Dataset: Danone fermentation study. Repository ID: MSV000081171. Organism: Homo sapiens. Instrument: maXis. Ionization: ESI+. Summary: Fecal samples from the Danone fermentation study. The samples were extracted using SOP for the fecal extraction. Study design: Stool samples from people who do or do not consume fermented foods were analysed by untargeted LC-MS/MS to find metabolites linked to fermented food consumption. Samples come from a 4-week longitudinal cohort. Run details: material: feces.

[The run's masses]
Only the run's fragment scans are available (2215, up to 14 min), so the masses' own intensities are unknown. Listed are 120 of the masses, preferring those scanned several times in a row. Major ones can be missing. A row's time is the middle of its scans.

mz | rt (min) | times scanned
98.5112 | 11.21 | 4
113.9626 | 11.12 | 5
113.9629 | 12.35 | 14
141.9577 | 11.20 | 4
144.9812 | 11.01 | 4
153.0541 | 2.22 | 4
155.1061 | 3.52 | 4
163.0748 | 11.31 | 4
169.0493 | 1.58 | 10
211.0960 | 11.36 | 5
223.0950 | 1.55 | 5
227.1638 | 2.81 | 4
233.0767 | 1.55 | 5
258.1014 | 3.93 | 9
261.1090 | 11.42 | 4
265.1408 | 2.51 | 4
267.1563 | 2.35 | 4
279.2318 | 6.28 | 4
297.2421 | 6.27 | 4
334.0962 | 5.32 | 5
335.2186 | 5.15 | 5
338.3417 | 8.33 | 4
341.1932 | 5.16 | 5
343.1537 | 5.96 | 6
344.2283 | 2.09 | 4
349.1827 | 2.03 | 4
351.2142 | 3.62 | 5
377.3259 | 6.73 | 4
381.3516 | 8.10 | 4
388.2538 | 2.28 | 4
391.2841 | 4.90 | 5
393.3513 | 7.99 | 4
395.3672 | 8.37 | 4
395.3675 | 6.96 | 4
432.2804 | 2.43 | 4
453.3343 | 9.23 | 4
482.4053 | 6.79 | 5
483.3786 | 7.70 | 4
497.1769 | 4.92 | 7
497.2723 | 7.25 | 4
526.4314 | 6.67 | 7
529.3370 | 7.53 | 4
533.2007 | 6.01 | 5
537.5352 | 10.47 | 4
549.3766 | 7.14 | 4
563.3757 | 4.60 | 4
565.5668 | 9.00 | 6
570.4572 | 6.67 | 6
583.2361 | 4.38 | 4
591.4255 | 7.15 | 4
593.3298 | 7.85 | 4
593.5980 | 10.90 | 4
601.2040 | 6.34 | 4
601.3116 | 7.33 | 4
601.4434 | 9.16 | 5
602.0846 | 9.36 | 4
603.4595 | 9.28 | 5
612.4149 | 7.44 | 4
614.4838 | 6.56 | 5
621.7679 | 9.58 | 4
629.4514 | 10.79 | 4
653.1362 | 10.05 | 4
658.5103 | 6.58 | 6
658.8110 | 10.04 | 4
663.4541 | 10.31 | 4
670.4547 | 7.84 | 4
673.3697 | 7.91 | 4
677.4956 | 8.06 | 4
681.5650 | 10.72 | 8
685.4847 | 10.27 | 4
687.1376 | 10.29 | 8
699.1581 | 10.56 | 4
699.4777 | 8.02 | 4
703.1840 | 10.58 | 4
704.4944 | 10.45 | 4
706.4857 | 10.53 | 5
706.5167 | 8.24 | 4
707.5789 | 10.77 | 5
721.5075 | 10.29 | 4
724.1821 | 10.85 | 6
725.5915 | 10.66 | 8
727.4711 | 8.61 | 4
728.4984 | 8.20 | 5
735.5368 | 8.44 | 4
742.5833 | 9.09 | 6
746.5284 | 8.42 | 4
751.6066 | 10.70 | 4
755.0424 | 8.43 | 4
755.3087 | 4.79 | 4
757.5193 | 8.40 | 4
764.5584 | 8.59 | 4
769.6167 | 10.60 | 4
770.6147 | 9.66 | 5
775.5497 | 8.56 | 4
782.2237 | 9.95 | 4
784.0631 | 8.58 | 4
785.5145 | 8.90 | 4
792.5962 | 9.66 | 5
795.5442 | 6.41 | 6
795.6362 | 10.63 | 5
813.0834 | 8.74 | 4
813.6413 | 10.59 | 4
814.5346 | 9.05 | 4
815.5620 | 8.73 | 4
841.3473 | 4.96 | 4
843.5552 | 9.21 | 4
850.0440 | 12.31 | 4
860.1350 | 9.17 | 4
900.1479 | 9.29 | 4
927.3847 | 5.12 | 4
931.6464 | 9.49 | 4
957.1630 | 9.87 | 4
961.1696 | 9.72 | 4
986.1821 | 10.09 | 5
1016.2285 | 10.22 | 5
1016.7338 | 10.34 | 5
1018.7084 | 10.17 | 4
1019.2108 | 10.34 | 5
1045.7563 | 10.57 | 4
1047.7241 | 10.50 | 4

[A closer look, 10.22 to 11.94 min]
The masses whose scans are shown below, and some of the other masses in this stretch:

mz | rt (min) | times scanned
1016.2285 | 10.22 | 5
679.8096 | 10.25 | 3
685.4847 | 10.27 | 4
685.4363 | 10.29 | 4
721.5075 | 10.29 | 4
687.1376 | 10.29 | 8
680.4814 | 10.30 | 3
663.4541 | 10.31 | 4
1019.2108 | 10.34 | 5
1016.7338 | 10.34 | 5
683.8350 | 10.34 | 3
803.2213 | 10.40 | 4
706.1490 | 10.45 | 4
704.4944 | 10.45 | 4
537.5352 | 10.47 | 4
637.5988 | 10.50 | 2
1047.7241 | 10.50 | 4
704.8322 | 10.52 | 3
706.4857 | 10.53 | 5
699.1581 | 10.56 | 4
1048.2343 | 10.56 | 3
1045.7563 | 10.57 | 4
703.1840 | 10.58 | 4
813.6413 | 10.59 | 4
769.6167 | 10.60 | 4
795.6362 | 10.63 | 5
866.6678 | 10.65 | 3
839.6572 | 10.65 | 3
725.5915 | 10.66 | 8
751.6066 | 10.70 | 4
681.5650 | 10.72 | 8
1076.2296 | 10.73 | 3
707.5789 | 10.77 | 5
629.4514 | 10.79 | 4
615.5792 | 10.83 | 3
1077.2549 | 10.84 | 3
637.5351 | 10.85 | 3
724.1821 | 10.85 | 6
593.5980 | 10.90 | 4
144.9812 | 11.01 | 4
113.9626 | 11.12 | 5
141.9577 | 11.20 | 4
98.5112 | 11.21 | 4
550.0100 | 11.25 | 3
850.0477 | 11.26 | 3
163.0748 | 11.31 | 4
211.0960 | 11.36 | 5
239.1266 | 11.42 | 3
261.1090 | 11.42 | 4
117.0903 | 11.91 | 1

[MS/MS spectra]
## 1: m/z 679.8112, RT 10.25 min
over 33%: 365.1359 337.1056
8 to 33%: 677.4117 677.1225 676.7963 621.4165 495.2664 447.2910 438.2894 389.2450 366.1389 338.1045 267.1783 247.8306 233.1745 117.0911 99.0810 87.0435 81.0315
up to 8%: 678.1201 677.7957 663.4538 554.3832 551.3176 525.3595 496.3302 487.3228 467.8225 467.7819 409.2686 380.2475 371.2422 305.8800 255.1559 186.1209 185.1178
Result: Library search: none. No confident formula. Fragments with one fitting formula: 117.0911 C6H13O2+, 99.0810 C6H11O+, 87.0435 C4H7O2+.

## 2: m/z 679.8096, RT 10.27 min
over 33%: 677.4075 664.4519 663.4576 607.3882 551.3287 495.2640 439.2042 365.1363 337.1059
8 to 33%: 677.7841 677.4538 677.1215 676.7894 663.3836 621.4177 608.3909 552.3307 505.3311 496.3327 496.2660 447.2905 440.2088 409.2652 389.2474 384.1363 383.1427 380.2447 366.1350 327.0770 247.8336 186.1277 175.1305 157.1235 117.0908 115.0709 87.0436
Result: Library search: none. No confident formula. Fragments with one fitting formula: 87.0436 C4H7O2+.

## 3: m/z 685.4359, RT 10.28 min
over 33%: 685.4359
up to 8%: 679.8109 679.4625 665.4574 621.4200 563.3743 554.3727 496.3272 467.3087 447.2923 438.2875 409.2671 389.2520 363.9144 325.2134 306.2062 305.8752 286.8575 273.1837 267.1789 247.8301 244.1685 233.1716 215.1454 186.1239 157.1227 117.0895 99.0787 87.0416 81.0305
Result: Tentative composition C42H63NaO4P+. Another ion of the same compound would help confirm this.

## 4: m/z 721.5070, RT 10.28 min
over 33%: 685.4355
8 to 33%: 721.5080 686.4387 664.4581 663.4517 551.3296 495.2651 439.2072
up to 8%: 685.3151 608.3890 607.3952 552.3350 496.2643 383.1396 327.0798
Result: Tentative composition C44H70N2O4P+. Another ion of the same compound would help confirm this. Much of the strong signal is not assigned to this ion.

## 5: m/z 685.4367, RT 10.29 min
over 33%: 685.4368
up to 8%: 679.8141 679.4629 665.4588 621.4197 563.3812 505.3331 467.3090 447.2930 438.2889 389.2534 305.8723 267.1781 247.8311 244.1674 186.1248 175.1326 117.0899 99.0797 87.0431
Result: Tentative composition C42H63NaO4P+. Another ion of the same compound would help confirm this.

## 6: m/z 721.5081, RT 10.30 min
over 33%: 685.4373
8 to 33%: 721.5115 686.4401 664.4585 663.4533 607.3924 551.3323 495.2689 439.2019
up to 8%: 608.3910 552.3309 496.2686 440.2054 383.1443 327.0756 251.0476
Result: Tentative composition C44H70N2O4P+. Another ion of the same compound would help confirm this. Much of the strong signal is not assigned to this ion.

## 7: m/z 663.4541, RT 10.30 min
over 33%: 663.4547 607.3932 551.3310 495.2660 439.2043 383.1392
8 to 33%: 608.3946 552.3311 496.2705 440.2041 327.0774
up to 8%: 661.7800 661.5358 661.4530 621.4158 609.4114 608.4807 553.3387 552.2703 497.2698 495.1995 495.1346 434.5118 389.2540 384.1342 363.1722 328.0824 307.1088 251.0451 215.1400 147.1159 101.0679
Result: C42H63O4P, seen as [M+H]+. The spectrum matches Tris(2,4-di-tert-butylphenyl)phosphate, CC(C)(C)c1ccc(OP(=O)(Oc2ccc(C(C)(C)C)cc2C(C)(C)C)Oc2ccc(C(C)(C)C)cc2C(C)(C)C)c(C(C)(C)C)c1 (MSI level 2).
Assigned peaks:
- m/z 327.0774 C18H16O4P+
- m/z 383.1392 C22H24O4P+
- m/z 439.2043 C26H32O4P+
- m/z 495.2660 C30H40O4P+
- m/z 607.3932 C38H56O4P+
- m/z 663.4547 precursor

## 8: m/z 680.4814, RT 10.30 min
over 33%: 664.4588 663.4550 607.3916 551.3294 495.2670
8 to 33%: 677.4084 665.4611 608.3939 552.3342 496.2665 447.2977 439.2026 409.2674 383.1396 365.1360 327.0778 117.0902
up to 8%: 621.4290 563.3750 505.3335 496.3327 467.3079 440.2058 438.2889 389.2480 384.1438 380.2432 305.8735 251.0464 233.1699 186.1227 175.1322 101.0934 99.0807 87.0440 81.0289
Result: Elutes with scan 7, and the two masses fit one molecule, C42H63O4P, as [M+H]+ there and [M+NH4]+ here. [M+NH4]+ of C42H63O4P, probably Tris(2,4-di-tert-butylphenyl)phosphate, CC(C)(C)c1ccc(OP(=O)(Oc2ccc(C(C)(C)C)cc2C(C)(C)C)Oc2ccc(C(C)(C)C)cc2C(C)(C)C)c(C(C)(C)C)c1.
Chance of each structure for C42H63O4P [M+NH4]+:
- Tris(2,4-di-tert-butylphenyl)phosphate, CC(C)(C)c1ccc(OP(=O)(Oc2ccc(C(C)(C)C)cc2C(C)(C)C)Oc2ccc(C(C)(C)C)cc2C(C)(C)C)c(C(C)(C)C)c1 0.75
- none of these 0.25
Assigned peaks:
- m/z 99.0807 C6H11O+
- m/z 251.0464 C12H12O4P+
- m/z 327.0778 C18H16O4P+
- m/z 383.1396 C22H24O4P+
- m/z 439.2026 C26H32O4P+
- m/z 495.2670 C30H40O4P+
- m/z 551.3294 C34H48O4P+
- m/z 607.3916 C38H56O4P+
- m/z 663.4550 C42H64O4P+

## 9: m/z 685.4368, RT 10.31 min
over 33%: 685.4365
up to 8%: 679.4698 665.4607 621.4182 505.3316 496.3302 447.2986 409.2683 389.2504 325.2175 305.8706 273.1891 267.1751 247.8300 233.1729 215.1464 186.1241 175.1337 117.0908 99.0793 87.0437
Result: Comes out with scan 7, and the two masses fit one molecule, C42H63O4P, as [M+H]+ there and [M+Na]+ here. So this ion is probably C42H63NaO4P+.

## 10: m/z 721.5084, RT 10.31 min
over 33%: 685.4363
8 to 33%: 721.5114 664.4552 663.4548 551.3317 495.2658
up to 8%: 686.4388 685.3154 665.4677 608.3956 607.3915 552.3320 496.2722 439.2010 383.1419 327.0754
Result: Tentative composition C44H70N2O4P+. Another ion of the same compound would help confirm this. Much of the strong signal is not assigned to this ion.

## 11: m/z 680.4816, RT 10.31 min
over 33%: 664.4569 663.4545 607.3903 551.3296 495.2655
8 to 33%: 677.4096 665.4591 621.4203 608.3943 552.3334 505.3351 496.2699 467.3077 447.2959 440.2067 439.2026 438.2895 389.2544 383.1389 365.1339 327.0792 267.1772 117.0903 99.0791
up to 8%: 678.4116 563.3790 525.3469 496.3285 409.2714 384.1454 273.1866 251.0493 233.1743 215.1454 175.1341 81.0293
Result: Comes out with scan 7, and together they fit one molecule, C42H63O4P, as [M+H]+ there and [M+NH4]+ here. [M+NH4]+ of C42H63O4P, probably Tris(2,4-di-tert-butylphenyl)phosphate, CC(C)(C)c1ccc(OP(=O)(Oc2ccc(C(C)(C)C)cc2C(C)(C)C)Oc2ccc(C(C)(C)C)cc2C(C)(C)C)c(C(C)(C)C)c1.
Chance of each structure for C42H63O4P [M+NH4]+:
- Tris(2,4-di-tert-butylphenyl)phosphate, CC(C)(C)c1ccc(OP(=O)(Oc2ccc(C(C)(C)C)cc2C(C)(C)C)Oc2ccc(C(C)(C)C)cc2C(C)(C)C)c(C(C)(C)C)c1 0.75
- none of these 0.25
Assigned peaks:
- m/z 383.1389 C22H24O4P+
- m/z 439.2026 C26H32O4P+
- m/z 495.2655 C30H40O4P+
- m/z 525.3469 C33H50O3P+
- m/z 551.3296 C34H48O4P+
- m/z 607.3903 C38H56O4P+
- m/z 663.4545 C42H64O4P+

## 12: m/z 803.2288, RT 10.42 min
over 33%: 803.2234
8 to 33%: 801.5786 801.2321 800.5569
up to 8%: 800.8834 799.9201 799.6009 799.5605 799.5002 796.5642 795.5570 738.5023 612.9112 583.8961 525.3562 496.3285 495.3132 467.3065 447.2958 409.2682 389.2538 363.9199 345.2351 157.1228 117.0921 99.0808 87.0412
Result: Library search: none. No confident formula. Fragments with one fitting formula: 157.1228 C9H17O2+, 99.0808 C6H11O+.

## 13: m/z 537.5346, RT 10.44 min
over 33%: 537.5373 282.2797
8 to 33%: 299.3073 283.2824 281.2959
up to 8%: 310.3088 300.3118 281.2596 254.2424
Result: Likely N-[2-(hexadecanoylamino)ethyl]hexadecanamide, CCCCCCCCCCCCCCCC(=O)NCCNC(=O)CCCCCCCCCCCCCCC or a close isomer (C34H68N2O2, [M+H]+).
Assigned peaks:
- m/z 281.2959 C18H37N2+
- m/z 282.2797 C18H36NO+
- m/z 537.5373 precursor

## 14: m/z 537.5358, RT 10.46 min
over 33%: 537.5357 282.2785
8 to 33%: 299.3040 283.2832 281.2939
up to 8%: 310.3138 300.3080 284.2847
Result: [M+H]+ of C34H68N2O2; a weak lead is N-[2-(hexadecanoylamino)ethyl]hexadecanamide, CCCCCCCCCCCCCCCC(=O)NCCNC(=O)CCCCCCCCCCCCCCC or something close to it.
Assigned peaks:
- m/z 281.2939 C18H37N2+
- m/z 282.2785 C18H36NO+
- m/z 299.3040 C18H39N2O+
- m/z 537.5357 precursor

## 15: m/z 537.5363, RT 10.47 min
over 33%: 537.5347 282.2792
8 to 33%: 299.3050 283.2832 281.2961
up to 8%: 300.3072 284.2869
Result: [M+H]+ of C34H68N2O2; a weak lead is N-[2-(hexadecanoylamino)ethyl]hexadecanamide, CCCCCCCCCCCCCCCC(=O)NCCNC(=O)CCCCCCCCCCCCCCC or something close to it.
Assigned peaks:
- m/z 281.2961 C18H37N2+
- m/z 282.2792 C18H36NO+
- m/z 299.3050 C18H39N2O+
- m/z 537.5347 precursor

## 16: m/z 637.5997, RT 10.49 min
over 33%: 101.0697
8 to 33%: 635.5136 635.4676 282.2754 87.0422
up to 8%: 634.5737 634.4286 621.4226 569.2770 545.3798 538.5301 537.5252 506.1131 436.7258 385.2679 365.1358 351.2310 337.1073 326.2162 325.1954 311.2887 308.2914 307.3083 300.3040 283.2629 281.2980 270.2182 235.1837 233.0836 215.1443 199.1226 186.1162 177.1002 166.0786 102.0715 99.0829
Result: Reads as inorganic or metal-containing ion. This scan alone may not settle the call.

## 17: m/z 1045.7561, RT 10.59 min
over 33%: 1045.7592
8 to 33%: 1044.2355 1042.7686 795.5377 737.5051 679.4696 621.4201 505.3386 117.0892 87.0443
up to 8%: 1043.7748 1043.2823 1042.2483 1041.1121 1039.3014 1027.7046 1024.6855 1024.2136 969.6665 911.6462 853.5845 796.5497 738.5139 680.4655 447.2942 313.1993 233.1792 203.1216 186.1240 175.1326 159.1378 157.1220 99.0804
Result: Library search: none. No confident formula. Fragments with one fitting formula: 159.1378 C9H19O2+, 87.0443 C4H7O2+.

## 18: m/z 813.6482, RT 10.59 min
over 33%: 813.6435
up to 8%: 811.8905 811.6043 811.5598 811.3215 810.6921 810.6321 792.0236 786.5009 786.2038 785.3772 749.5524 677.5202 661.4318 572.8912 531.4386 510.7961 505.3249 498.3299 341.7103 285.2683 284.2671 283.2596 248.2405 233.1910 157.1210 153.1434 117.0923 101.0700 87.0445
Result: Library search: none. No confident formula. Fragments with one fitting formula: 101.0700 C4H9N2O+, 87.0445 C4H7O2+.

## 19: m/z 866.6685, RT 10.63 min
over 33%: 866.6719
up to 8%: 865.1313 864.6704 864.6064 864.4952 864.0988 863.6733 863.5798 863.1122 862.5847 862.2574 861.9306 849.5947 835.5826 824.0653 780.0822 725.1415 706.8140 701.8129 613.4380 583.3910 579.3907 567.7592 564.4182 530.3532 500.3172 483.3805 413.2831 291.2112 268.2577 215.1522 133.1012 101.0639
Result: Tentative composition C48H93NNaO10+. Another ion of the same compound would help confirm this.

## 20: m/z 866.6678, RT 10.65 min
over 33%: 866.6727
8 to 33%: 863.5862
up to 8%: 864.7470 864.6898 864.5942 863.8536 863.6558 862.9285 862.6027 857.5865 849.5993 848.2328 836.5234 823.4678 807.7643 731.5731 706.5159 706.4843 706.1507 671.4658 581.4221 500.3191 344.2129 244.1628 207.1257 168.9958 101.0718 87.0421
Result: Tentative composition C48H93NNaO10+. Another ion of the same compound would help confirm this.

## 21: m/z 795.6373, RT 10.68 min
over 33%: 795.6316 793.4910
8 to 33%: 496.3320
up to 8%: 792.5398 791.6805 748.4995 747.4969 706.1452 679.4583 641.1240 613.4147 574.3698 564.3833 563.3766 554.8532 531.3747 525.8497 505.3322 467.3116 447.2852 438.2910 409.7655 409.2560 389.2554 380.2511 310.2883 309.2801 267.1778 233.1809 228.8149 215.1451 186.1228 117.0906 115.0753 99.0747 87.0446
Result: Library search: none. No confident formula. Fragments with one fitting formula: 115.0753 C6H11O2+, 87.0446 C4H7O2+.

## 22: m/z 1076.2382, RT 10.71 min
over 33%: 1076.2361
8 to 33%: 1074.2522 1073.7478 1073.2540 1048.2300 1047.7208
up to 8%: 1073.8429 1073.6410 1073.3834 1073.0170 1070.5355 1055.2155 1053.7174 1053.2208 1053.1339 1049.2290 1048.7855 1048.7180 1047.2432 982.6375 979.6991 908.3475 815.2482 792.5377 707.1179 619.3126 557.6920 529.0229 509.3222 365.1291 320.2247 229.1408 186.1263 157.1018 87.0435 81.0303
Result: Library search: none. No confident formula. Fragments with one fitting formula: 157.1018 C12H13+, 87.0435 C4H7O2+.

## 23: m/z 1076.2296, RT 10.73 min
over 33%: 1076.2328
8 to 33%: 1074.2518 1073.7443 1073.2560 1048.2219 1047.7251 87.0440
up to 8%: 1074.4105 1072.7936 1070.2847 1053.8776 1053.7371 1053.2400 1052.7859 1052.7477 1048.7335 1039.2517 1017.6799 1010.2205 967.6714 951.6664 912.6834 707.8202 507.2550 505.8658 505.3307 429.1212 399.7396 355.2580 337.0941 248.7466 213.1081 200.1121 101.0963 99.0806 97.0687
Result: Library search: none. No confident formula. Fragments with one fitting formula: 101.0963 C6H13O+, 99.0806 C6H11O+, 87.0440 C4H7O2+.

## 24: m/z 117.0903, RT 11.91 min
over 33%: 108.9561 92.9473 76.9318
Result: Tentative composition C6H13O2+. May be an in-source fragment.

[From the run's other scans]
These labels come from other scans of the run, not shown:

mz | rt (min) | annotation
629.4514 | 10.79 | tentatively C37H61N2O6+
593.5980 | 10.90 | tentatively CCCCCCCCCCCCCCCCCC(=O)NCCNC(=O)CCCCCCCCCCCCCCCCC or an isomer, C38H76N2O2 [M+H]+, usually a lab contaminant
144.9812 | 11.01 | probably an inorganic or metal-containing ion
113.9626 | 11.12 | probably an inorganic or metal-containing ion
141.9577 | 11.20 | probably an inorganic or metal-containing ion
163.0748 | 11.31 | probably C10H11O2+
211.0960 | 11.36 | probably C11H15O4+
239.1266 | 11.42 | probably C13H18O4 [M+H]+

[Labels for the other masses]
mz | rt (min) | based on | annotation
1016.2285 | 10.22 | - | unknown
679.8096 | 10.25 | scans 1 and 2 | unknown
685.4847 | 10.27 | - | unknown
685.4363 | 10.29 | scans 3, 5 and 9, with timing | probably [M+Na]+ of the molecule that gives 663.4541 (putatively Tris(2,4-di-tert-butylphenyl)phosphate), usually a lab contaminant
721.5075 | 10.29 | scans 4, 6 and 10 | tentatively C44H70N2O4P+ (the spectrum may be mixed)
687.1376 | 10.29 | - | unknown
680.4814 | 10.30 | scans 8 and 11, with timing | probably [M+NH4]+ of the molecule that gives 663.4541 (putatively Tris(2,4-di-tert-butylphenyl)phosphate), usually a lab contaminant
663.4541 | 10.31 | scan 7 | putatively Tris(2,4-di-tert-butylphenyl)phosphate, C42H63O4P [M+H]+, usually a lab contaminant
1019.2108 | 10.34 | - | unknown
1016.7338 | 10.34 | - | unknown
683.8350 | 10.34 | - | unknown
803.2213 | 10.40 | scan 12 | unknown
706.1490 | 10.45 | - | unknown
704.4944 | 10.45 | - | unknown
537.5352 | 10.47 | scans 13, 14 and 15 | likely N-[2-(hexadecanoylamino)ethyl]hexadecanamide or an isomer, C34H68N2O2 [M+H]+, usually a lab contaminant
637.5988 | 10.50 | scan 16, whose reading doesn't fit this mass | unknown
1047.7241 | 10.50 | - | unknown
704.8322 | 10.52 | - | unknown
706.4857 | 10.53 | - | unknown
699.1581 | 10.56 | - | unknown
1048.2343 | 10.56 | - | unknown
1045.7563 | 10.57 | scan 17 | unknown
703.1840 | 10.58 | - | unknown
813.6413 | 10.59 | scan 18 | unknown
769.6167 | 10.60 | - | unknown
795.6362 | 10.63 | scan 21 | unknown
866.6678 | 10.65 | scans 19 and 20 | tentatively C48H93NNaO10+
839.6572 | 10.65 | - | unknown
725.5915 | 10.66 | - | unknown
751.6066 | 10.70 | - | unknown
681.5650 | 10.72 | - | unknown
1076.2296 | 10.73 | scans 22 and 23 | unknown
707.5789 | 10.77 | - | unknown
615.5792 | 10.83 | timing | probably [M+Na]+ of the molecule that gives 593.5980 (C38H76N2O2), usually a lab contaminant
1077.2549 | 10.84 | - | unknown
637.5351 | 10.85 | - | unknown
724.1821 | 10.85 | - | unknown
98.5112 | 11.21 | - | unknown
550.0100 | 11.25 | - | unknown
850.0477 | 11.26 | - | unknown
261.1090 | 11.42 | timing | probably [M+Na]+ of the molecule that gives 239.1266 (C13H18O4)
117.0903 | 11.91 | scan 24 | tentatively C6H13O2+

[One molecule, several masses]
- At 10.31 min, 3 masses probably come from one molecule, putatively Tris(2,4-di-tert-butylphenyl)phosphate (C42H63O4P), usually a lab contaminant: 663.4541 [M+H]+, 685.4363 [M+Na]+ and 680.4814 [M+NH4]+.
- At 10.90 min, 2 masses probably come from one molecule, tentatively CCCCCCCCCCCCCCCCCC(=O)NCCNC(=O)CCCCCCCCCCCCCCCCC or an isomer (C38H76N2O2), usually a lab contaminant: 593.5980 [M+H]+ and 615.5792 [M+Na]+.
- At 11.42 min, 2 masses probably come from one molecule, C13H18O4: 239.1266 [M+H]+ and 261.1090 [M+Na]+.